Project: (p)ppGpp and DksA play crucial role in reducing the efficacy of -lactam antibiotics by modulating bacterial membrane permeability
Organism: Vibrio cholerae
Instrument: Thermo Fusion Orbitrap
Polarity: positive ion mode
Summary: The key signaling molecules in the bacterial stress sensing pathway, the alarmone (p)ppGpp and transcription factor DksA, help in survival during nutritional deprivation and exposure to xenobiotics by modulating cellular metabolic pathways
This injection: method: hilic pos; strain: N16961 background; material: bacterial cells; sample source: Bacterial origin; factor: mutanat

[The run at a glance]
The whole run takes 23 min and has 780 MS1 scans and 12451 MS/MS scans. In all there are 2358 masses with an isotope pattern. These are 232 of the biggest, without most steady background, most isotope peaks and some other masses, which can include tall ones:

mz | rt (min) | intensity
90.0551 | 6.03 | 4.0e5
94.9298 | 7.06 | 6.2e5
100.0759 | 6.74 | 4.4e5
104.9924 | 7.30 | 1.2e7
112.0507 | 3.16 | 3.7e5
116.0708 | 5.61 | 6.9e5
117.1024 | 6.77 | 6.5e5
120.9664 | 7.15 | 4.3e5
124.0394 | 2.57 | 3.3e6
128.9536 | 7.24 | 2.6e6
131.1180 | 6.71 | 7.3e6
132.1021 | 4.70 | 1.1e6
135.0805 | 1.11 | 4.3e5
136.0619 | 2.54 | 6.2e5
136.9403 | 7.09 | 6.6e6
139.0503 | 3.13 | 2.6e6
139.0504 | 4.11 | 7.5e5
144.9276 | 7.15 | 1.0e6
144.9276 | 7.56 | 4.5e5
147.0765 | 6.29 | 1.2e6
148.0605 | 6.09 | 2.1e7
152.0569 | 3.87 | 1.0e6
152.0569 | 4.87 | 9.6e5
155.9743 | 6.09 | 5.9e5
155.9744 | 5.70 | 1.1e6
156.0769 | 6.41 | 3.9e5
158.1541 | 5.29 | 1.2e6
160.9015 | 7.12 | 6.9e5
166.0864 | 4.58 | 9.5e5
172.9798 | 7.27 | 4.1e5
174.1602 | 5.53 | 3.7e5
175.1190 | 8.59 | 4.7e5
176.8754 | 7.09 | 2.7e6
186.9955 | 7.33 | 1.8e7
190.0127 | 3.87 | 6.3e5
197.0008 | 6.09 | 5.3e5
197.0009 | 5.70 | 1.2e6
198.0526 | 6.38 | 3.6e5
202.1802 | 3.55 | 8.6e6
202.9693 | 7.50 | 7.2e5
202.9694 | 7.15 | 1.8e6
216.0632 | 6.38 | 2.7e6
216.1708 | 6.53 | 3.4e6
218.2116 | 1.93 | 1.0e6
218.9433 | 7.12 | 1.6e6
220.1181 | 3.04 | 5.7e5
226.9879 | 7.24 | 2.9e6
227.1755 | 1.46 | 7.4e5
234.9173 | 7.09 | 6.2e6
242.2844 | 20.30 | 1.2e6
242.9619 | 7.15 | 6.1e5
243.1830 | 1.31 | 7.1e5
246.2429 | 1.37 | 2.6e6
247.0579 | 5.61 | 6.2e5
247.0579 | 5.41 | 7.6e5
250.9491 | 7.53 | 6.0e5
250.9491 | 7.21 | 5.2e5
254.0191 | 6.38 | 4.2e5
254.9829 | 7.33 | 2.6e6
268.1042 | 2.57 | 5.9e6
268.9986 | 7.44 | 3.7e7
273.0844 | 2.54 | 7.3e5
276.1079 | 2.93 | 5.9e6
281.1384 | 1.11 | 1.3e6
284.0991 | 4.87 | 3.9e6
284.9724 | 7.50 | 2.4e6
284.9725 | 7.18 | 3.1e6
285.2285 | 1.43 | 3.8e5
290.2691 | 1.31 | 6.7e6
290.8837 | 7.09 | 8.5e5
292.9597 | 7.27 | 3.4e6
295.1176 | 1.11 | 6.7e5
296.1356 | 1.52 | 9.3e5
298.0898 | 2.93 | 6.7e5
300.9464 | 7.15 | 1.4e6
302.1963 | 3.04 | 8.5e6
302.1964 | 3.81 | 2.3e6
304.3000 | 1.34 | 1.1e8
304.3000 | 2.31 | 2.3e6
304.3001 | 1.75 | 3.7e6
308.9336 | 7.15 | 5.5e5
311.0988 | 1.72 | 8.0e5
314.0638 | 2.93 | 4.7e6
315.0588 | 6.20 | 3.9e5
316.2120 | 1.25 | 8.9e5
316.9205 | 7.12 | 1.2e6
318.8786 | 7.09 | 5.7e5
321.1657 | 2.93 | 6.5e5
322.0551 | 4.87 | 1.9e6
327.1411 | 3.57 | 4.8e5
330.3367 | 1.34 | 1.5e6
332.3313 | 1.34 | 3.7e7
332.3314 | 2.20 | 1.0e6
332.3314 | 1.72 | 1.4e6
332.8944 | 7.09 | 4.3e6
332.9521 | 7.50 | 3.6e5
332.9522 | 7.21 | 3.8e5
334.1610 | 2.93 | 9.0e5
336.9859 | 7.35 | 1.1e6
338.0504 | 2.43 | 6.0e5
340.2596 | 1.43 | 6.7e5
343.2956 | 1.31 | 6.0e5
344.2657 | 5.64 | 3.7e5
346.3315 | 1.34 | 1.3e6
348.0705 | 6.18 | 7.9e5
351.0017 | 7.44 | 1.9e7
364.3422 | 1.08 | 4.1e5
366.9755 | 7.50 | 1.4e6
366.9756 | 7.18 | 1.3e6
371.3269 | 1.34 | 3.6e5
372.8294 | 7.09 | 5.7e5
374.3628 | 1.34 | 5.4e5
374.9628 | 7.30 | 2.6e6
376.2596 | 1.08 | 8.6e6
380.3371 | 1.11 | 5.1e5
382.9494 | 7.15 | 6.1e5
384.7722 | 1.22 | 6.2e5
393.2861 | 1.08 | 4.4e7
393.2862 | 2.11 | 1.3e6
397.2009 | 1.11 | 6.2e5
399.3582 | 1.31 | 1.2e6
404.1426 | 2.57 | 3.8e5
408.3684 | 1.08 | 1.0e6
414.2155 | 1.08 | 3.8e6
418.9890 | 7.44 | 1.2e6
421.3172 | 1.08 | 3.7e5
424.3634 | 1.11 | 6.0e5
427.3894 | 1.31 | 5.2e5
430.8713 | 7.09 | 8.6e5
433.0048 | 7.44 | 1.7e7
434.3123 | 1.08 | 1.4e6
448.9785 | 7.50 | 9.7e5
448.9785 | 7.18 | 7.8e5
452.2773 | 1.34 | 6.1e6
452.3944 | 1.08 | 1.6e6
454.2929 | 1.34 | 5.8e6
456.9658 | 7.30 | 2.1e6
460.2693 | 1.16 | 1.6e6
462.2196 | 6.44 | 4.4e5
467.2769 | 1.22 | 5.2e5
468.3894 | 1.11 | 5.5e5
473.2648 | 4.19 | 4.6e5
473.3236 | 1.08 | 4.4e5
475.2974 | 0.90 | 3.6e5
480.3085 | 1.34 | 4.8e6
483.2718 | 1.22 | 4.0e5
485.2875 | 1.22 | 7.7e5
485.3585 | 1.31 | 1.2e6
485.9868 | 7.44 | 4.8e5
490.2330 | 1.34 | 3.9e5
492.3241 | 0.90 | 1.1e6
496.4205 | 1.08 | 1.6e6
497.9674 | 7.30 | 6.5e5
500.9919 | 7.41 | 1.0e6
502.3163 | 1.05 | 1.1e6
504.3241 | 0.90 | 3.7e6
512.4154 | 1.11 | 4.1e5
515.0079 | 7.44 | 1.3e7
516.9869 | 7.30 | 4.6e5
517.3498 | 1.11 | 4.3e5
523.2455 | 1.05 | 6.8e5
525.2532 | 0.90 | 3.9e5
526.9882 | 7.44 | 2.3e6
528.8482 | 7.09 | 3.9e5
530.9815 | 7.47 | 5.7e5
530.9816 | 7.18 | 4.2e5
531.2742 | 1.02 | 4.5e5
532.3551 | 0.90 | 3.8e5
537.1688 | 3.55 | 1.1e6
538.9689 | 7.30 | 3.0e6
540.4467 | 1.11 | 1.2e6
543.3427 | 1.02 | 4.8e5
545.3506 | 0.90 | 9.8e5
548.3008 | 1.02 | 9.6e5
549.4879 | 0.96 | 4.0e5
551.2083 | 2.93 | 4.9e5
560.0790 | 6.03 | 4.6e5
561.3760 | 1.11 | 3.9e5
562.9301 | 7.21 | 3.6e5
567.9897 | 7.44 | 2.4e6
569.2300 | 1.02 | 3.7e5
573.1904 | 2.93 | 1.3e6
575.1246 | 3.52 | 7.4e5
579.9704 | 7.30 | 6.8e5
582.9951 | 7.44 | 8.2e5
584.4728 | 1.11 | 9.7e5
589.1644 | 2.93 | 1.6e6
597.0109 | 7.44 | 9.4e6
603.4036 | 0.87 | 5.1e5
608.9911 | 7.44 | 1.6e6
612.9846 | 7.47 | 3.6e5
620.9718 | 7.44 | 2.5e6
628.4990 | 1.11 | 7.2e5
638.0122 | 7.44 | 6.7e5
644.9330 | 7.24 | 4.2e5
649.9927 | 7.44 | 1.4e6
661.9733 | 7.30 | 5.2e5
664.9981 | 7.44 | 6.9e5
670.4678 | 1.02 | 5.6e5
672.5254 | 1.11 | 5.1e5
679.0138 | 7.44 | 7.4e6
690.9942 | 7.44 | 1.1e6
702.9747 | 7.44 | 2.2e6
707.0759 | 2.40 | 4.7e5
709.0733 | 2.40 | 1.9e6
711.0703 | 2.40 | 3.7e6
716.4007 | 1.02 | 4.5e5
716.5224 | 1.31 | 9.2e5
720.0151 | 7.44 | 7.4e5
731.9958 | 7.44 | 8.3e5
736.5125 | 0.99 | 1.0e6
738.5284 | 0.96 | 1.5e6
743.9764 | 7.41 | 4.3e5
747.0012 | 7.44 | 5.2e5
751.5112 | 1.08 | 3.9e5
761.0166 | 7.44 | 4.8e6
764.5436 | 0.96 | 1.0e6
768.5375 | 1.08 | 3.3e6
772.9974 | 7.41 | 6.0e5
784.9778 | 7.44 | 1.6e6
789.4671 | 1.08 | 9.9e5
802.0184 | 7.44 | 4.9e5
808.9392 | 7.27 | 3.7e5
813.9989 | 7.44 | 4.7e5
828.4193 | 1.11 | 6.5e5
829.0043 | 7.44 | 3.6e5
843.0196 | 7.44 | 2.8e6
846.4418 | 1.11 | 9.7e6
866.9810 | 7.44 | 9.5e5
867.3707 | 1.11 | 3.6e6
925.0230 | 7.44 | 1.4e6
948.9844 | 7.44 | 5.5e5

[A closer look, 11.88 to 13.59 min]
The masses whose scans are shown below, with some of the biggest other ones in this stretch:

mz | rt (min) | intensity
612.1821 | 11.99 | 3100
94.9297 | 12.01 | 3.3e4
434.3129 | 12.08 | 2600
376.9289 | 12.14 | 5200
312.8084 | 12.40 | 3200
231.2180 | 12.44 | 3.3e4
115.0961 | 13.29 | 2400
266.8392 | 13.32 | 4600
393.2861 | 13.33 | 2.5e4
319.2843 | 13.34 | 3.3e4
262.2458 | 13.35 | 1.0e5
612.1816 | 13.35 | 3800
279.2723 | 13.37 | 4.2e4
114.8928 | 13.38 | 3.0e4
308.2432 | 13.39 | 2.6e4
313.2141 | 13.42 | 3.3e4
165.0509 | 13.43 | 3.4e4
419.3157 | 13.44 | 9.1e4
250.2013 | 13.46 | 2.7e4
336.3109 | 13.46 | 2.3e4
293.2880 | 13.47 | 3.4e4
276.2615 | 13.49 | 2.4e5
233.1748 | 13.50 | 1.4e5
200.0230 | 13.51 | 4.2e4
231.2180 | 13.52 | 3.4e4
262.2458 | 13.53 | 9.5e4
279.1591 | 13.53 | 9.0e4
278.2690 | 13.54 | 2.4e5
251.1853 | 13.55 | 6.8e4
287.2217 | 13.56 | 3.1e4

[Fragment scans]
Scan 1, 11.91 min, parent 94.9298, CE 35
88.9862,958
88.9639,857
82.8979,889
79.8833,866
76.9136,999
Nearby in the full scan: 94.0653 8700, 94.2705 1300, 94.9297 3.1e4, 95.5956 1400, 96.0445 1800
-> Reads as inorganic or metal-containing ion.

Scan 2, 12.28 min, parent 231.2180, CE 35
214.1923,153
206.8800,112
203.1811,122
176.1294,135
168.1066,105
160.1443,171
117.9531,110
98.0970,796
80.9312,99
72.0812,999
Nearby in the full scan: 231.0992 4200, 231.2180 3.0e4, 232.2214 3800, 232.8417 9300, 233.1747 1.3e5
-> Ion C11H27N4O+, likely [M+H]+ of C11H26N4O; structure open. This scan alone may not settle the call.
Assigned peaks:
  m/z 72.0812 C4H10N+
  m/z 98.0970 C6H12N+
  m/z 160.1443 C7H18N3O+ loss of C4H9N
  m/z 214.1923 C11H24N3O+ loss of NH3

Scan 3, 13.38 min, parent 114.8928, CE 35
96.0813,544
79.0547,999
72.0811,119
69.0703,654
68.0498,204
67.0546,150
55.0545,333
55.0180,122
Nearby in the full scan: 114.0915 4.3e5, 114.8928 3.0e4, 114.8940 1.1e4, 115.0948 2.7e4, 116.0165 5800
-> Not annotated. The spectrum may be mixed.

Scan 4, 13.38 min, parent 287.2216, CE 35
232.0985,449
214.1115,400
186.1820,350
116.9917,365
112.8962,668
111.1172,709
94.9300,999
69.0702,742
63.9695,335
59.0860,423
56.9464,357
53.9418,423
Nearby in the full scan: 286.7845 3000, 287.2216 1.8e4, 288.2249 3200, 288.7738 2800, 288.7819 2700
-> Best ion formula, uncertain: C16H31O4+. Some main peaks are unassigned, so the spectrum may be mixed.

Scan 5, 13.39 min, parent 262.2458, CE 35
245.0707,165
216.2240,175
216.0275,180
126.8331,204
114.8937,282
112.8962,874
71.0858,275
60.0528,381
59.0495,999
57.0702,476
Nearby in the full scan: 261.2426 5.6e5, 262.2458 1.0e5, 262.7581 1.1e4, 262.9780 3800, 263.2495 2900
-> Ion formula C15H33O3+; adduct and structure open. The selected precursor is its M+1 isotope peak.

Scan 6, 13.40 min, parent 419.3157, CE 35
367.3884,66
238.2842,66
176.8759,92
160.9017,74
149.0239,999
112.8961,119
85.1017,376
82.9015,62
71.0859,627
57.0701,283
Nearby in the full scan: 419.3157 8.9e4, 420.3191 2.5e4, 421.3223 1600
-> Ranked ion formulas (unconfirmed): C26H43O4+, score 0.80. The first would be C26H42O4 as [M+H]+. Under C26H43O4+: assigned ions: 149.0239 C8H5O3+, 85.1017 C6H13+, 71.0859 C5H11+, 57.0701 C4H9+.

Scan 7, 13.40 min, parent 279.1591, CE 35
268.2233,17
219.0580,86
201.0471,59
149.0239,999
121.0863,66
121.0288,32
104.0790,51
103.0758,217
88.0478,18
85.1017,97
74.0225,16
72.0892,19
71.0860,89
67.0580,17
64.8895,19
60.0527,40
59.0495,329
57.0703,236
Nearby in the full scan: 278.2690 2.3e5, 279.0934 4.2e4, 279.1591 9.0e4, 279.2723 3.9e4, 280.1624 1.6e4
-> Ion C16H23O4+, likely [M+H]+ of C16H22O4; structure open. The spectrum may be mixed.
Candidates for C16H22O4 [M+H]+, with the chance of each:
  21% Octyl hydrogen phthalate, CCCCCCCCOC(=O)c1ccccc1C(=O)O
  7% Diisobutyl phthalate, CC(C)COC(=O)c1ccccc1C(=O)OCC(C)C
  6% Dibutyl phthalate, CCCCOC(=O)c1ccccc1C(=O)OCCCC
  66% none of these
Assigned peaks:
  m/z 57.0703 C4H9+
  m/z 59.0495 C3H7O+
  m/z 71.0860 C5H11+
  m/z 85.1017 C6H13+
  m/z 103.0758 C5H11O2+
  m/z 121.0863 C5H13O3+
  m/z 149.0239 C8H5O3+

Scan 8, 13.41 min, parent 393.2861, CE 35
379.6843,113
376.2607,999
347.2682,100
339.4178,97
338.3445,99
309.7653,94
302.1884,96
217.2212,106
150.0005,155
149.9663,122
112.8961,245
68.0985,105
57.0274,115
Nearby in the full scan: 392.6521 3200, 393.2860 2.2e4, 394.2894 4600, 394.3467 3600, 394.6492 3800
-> Best ion formula, uncertain: C21H37N4O3+. This scan alone may not settle the call.

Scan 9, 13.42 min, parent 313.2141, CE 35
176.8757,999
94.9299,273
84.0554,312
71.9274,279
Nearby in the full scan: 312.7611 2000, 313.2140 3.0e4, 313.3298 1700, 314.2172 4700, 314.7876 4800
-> Ion formula C16H34KO3+; adduct and structure open. This ion alone may not settle the call. Some main peaks are unassigned, so the spectrum may be mixed.

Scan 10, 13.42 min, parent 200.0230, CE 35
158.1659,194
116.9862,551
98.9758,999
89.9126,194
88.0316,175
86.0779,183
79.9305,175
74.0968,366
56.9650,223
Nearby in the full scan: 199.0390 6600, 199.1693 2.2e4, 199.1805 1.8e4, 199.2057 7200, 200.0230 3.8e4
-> Reads as inorganic or metal-containing ion.

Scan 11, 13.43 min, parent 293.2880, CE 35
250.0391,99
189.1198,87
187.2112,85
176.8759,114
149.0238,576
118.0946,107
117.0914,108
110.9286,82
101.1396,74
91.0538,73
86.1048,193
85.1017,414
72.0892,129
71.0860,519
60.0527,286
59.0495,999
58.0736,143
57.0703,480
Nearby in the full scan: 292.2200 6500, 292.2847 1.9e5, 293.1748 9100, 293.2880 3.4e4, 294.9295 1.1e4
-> Ion C16H38NO3+, likely [M+NH4]+ of C16H34O3; structure open. The selected precursor is its M+1 isotope peak.

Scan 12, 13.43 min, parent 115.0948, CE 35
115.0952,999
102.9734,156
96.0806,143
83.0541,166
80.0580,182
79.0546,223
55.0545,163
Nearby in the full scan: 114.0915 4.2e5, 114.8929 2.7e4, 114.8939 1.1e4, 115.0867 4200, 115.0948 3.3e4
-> Tentatively Caprolactam, OC1=NCCCCC1 (C6H11NO, [M+H]+). The selected precursor is its M+1 isotope peak. The spectrum may be mixed.

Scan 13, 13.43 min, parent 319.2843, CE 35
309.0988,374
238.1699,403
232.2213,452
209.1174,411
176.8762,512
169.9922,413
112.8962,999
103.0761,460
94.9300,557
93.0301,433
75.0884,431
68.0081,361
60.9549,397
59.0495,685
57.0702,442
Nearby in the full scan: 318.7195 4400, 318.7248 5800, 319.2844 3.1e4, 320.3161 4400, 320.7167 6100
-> Best ion formula, uncertain: C18H39O4+. This ion alone may not settle the call. Some main peaks are unassigned, so the spectrum may be mixed.

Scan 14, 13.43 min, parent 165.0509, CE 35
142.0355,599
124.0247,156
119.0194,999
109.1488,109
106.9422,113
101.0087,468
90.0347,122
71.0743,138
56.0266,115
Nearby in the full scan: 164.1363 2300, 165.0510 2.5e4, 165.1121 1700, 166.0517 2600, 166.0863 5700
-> Likely magnesium adduct ion: MgC6H9N2O2+.

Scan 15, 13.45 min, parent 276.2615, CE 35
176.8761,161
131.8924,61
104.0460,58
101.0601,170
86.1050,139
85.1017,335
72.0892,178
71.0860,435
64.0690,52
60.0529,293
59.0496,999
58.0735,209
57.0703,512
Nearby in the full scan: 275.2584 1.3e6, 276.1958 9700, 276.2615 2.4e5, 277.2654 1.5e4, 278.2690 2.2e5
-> Ion C16H35O3+, likely [M+H]+ of C16H34O3; structure open. The selected precursor is its M+1 isotope peak.

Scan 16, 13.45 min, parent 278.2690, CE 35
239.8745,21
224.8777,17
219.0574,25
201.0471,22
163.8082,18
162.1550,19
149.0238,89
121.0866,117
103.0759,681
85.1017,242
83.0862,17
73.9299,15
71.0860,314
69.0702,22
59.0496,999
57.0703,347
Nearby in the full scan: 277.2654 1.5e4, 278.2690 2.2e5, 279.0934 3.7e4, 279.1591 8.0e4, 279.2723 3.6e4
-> Tentatively 1-[2-(2-methoxyethoxy)ethoxy]decane, CCCCCCCCCCOCCOCCOC or a related isomer (C15H32O3, [M+NH4]+).
Assigned peaks:
  m/z 57.0703 C4H9+
  m/z 59.0496 C3H7O+
  m/z 71.0860 C5H11+
  m/z 85.1017 C6H13+
  m/z 103.0759 C5H11O2+
  m/z 121.0866 C5H13O3+

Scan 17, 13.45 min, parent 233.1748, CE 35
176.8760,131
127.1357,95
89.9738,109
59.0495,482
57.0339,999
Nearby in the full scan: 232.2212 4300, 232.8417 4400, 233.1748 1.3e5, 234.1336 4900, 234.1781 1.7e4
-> Best ion formula, uncertain: C12H25O4+.
Candidates, with the chance of each:
  4% CC(O)COC(C)COCC(C)OCC(C)O as [M+H-H2O]+
  4% Tetrapropylene glycol, CC(O)COC(C)COC(C)COC(C)CO as [M+H-H2O]+
  3% CC=COCC(C)OCC(C)OCC(C)O as [M+H]+
  89% none of these
Assigned peaks:
  m/z 57.0339 C3H5O+
  m/z 59.0495 C3H7O+

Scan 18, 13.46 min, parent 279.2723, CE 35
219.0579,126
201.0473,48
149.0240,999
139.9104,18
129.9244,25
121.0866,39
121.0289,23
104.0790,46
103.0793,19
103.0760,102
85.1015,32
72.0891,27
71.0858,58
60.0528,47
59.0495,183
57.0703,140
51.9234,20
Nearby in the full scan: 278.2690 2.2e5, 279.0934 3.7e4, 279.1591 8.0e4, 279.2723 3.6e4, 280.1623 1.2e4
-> Ion formula C15H36NO3+; adduct and structure open. The selected precursor is its M+1 isotope peak. The spectrum may be mixed.

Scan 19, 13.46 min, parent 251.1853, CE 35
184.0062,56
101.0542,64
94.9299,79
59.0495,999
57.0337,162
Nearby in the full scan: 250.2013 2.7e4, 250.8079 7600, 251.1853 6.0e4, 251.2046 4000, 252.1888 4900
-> Tentatively Tetrapropylene glycol, CC(O)COC(C)COC(C)COC(C)CO (C12H26O5, [M+H]+). Class: Organooxygen compounds.
Candidates for C12H26O5 [M+H]+, with the chance of each:
  69% Tetrapropylene glycol, CC(O)COC(C)COC(C)COC(C)CO
  6% CC(O)COC(C)COCC(C)OCC(C)O
  25% none of these
Assigned peaks:
  m/z 57.0337 C3H5O+
  m/z 59.0495 C3H7O+

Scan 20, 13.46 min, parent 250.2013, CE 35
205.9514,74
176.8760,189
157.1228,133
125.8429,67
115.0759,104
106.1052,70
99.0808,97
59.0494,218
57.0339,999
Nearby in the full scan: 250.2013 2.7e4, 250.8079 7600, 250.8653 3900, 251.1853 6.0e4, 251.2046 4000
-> Best ion formula, uncertain: C12H28NO4+.
Candidates for C12H24O4 [M+NH4]+, with the chance of each:
  31% C=CCOCC(C)OCC(C)OCC(C)O
  5% 2-[2-(2-prop-2-enoxypropoxy)propoxy]propan-1-ol, C=CCOC(C)COC(C)COC(C)CO
  64% none of these
Assigned peaks:
  m/z 57.0339 C3H5O+
  m/z 59.0494 C3H7O+
  m/z 99.0808 C6H11O+
  m/z 115.0759 C6H11O2+
  m/z 157.1228 C9H17O2+

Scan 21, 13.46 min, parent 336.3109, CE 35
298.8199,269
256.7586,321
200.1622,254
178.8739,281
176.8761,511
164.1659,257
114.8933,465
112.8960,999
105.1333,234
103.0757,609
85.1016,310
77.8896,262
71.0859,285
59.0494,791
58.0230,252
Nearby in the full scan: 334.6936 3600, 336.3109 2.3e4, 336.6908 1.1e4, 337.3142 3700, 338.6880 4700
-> Best ion formula, uncertain: C18H42NO4+. This scan alone may not settle the call. Some main peaks are unassigned, so the spectrum may be mixed.

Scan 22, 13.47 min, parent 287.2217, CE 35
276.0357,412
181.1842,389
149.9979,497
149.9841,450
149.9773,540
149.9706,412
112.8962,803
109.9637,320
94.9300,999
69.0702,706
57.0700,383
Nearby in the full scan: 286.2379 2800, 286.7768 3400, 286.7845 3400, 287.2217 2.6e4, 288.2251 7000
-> Best ion formula, uncertain: C16H31O4+. This scan alone may not settle the call. Some main peaks are unassigned, so the spectrum may be mixed.

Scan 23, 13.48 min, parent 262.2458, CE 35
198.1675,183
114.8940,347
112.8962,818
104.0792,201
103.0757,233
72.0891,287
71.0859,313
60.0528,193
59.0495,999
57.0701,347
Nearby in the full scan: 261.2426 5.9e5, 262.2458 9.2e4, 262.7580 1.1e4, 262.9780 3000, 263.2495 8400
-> Ion formula C15H33O3+; adduct and structure open. The selected precursor is its M+1 isotope peak.

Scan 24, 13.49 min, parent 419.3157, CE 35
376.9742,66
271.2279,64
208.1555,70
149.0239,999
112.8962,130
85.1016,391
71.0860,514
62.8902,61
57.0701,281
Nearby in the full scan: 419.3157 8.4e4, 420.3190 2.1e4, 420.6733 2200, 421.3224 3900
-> Ranked ion formulas (unconfirmed): C26H43O4+, score 0.89. Under C26H43O4+: fragments: 271.2279 C16H31O3+, 149.0239 C8H5O3+, 85.1016 C6H13+, 71.0860 C5H11+, 57.0701 C4H9+.

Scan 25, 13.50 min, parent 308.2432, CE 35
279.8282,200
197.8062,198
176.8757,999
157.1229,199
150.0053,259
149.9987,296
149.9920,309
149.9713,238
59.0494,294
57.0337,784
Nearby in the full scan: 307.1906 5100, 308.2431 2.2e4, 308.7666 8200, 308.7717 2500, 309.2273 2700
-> Best ion formula, uncertain: C15H34NO5+. This ion alone may not settle the call. Some main peaks are unassigned, so the spectrum may be mixed.

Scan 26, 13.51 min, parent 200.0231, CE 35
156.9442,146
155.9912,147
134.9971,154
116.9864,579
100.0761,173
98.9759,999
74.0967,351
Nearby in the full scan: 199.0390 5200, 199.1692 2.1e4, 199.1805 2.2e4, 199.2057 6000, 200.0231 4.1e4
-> Reads as inorganic or metal-containing ion.

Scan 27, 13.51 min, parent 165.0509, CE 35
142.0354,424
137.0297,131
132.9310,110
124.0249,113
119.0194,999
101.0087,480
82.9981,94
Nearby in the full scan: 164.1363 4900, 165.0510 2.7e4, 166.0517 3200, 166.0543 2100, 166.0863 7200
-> Likely magnesium adduct ion: MgC6H9N2O2+.

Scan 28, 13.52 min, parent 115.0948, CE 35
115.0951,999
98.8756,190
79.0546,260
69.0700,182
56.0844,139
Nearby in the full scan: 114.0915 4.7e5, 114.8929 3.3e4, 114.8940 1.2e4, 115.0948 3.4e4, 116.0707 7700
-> Ion formula C6H12NO+; adduct and structure open. The selected precursor is its M+1 isotope peak. The spectrum may be mixed.

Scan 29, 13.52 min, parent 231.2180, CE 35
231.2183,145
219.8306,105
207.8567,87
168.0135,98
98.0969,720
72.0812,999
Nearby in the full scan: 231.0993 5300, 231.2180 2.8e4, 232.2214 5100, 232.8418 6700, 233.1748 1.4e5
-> Ion C11H27N4O+, likely [M+H]+ of C11H26N4O; structure open. This scan alone may not settle the call.
Assigned peaks:
  m/z 72.0812 C4H10N+
  m/z 98.0969 C6H12N+
  m/z 231.2183 C11H27N4O+ precursor

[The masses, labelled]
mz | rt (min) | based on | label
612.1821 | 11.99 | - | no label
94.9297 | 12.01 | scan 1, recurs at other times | probably an inorganic or metal-containing ion (perhaps background, or a peak's tail)
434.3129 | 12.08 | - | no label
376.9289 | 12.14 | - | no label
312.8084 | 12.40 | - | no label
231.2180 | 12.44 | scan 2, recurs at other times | probably C11H26N4O [M+H]+ (perhaps background, or a peak's tail)
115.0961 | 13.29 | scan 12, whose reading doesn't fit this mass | no label
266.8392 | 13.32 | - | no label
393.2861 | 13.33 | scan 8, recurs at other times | tentatively C21H37N4O3+ (perhaps background, or a peak's tail)
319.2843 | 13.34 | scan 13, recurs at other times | tentatively C18H39O4+ (the spectrum may be mixed) (perhaps background, or a peak's tail)
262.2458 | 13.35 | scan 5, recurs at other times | perhaps an isotope peak of C15H33O3+ (perhaps background, or a peak's tail)
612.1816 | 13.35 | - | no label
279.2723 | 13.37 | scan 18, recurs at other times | perhaps an isotope peak of C15H36NO3+ (perhaps background, or a peak's tail)
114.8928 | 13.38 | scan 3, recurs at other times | no label (perhaps background, or a peak's tail)
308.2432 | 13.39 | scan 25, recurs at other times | tentatively C15H34NO5+ (the spectrum may be mixed) (perhaps background, or a peak's tail)
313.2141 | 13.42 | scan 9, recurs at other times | probably C16H34KO3+ (the spectrum may be mixed) (perhaps background, or a peak's tail)
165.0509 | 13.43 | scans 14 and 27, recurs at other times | probably a magnesium adduct ion (perhaps background, or a peak's tail)
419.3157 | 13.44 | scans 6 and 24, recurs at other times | no label (perhaps background, or a peak's tail)
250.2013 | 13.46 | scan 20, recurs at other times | tentatively C12H28NO4+ (perhaps background, or a peak's tail)
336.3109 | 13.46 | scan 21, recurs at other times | tentatively C18H42NO4+ (the spectrum may be mixed) (perhaps background, or a peak's tail)
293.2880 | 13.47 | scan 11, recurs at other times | perhaps an isotope peak of C16H38NO3+ (perhaps background, or a peak's tail)
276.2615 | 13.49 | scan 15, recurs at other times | perhaps an isotope peak of C16H35O3+ (perhaps background, or a peak's tail)
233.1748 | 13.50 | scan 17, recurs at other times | tentatively C12H25O4+ (perhaps background, or a peak's tail)
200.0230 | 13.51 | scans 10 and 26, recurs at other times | probably an inorganic or metal-containing ion (perhaps background, or a peak's tail)
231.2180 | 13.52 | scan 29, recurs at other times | probably C11H26N4O [M+H]+ (perhaps background, or a peak's tail)
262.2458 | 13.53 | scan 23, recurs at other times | perhaps an isotope peak of C15H33O3+ (perhaps background, or a peak's tail)
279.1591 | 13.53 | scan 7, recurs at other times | probably C16H22O4 [M+H]+ (the spectrum may be mixed) (perhaps background, or a peak's tail)
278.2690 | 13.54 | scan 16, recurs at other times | tentatively 1-[2-(2-methoxyethoxy)ethoxy]decane or an isomer, C15H32O3 [M+NH4]+, usually a lab contaminant (perhaps background, or a peak's tail)
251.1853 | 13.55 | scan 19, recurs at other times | tentatively Tetrapropylene glycol, C12H26O5 [M+H]+, usually a lab contaminant (perhaps background, or a peak's tail)
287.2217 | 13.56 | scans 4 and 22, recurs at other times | tentatively C16H31O4+ (the spectrum may be mixed) (perhaps background, or a peak's tail)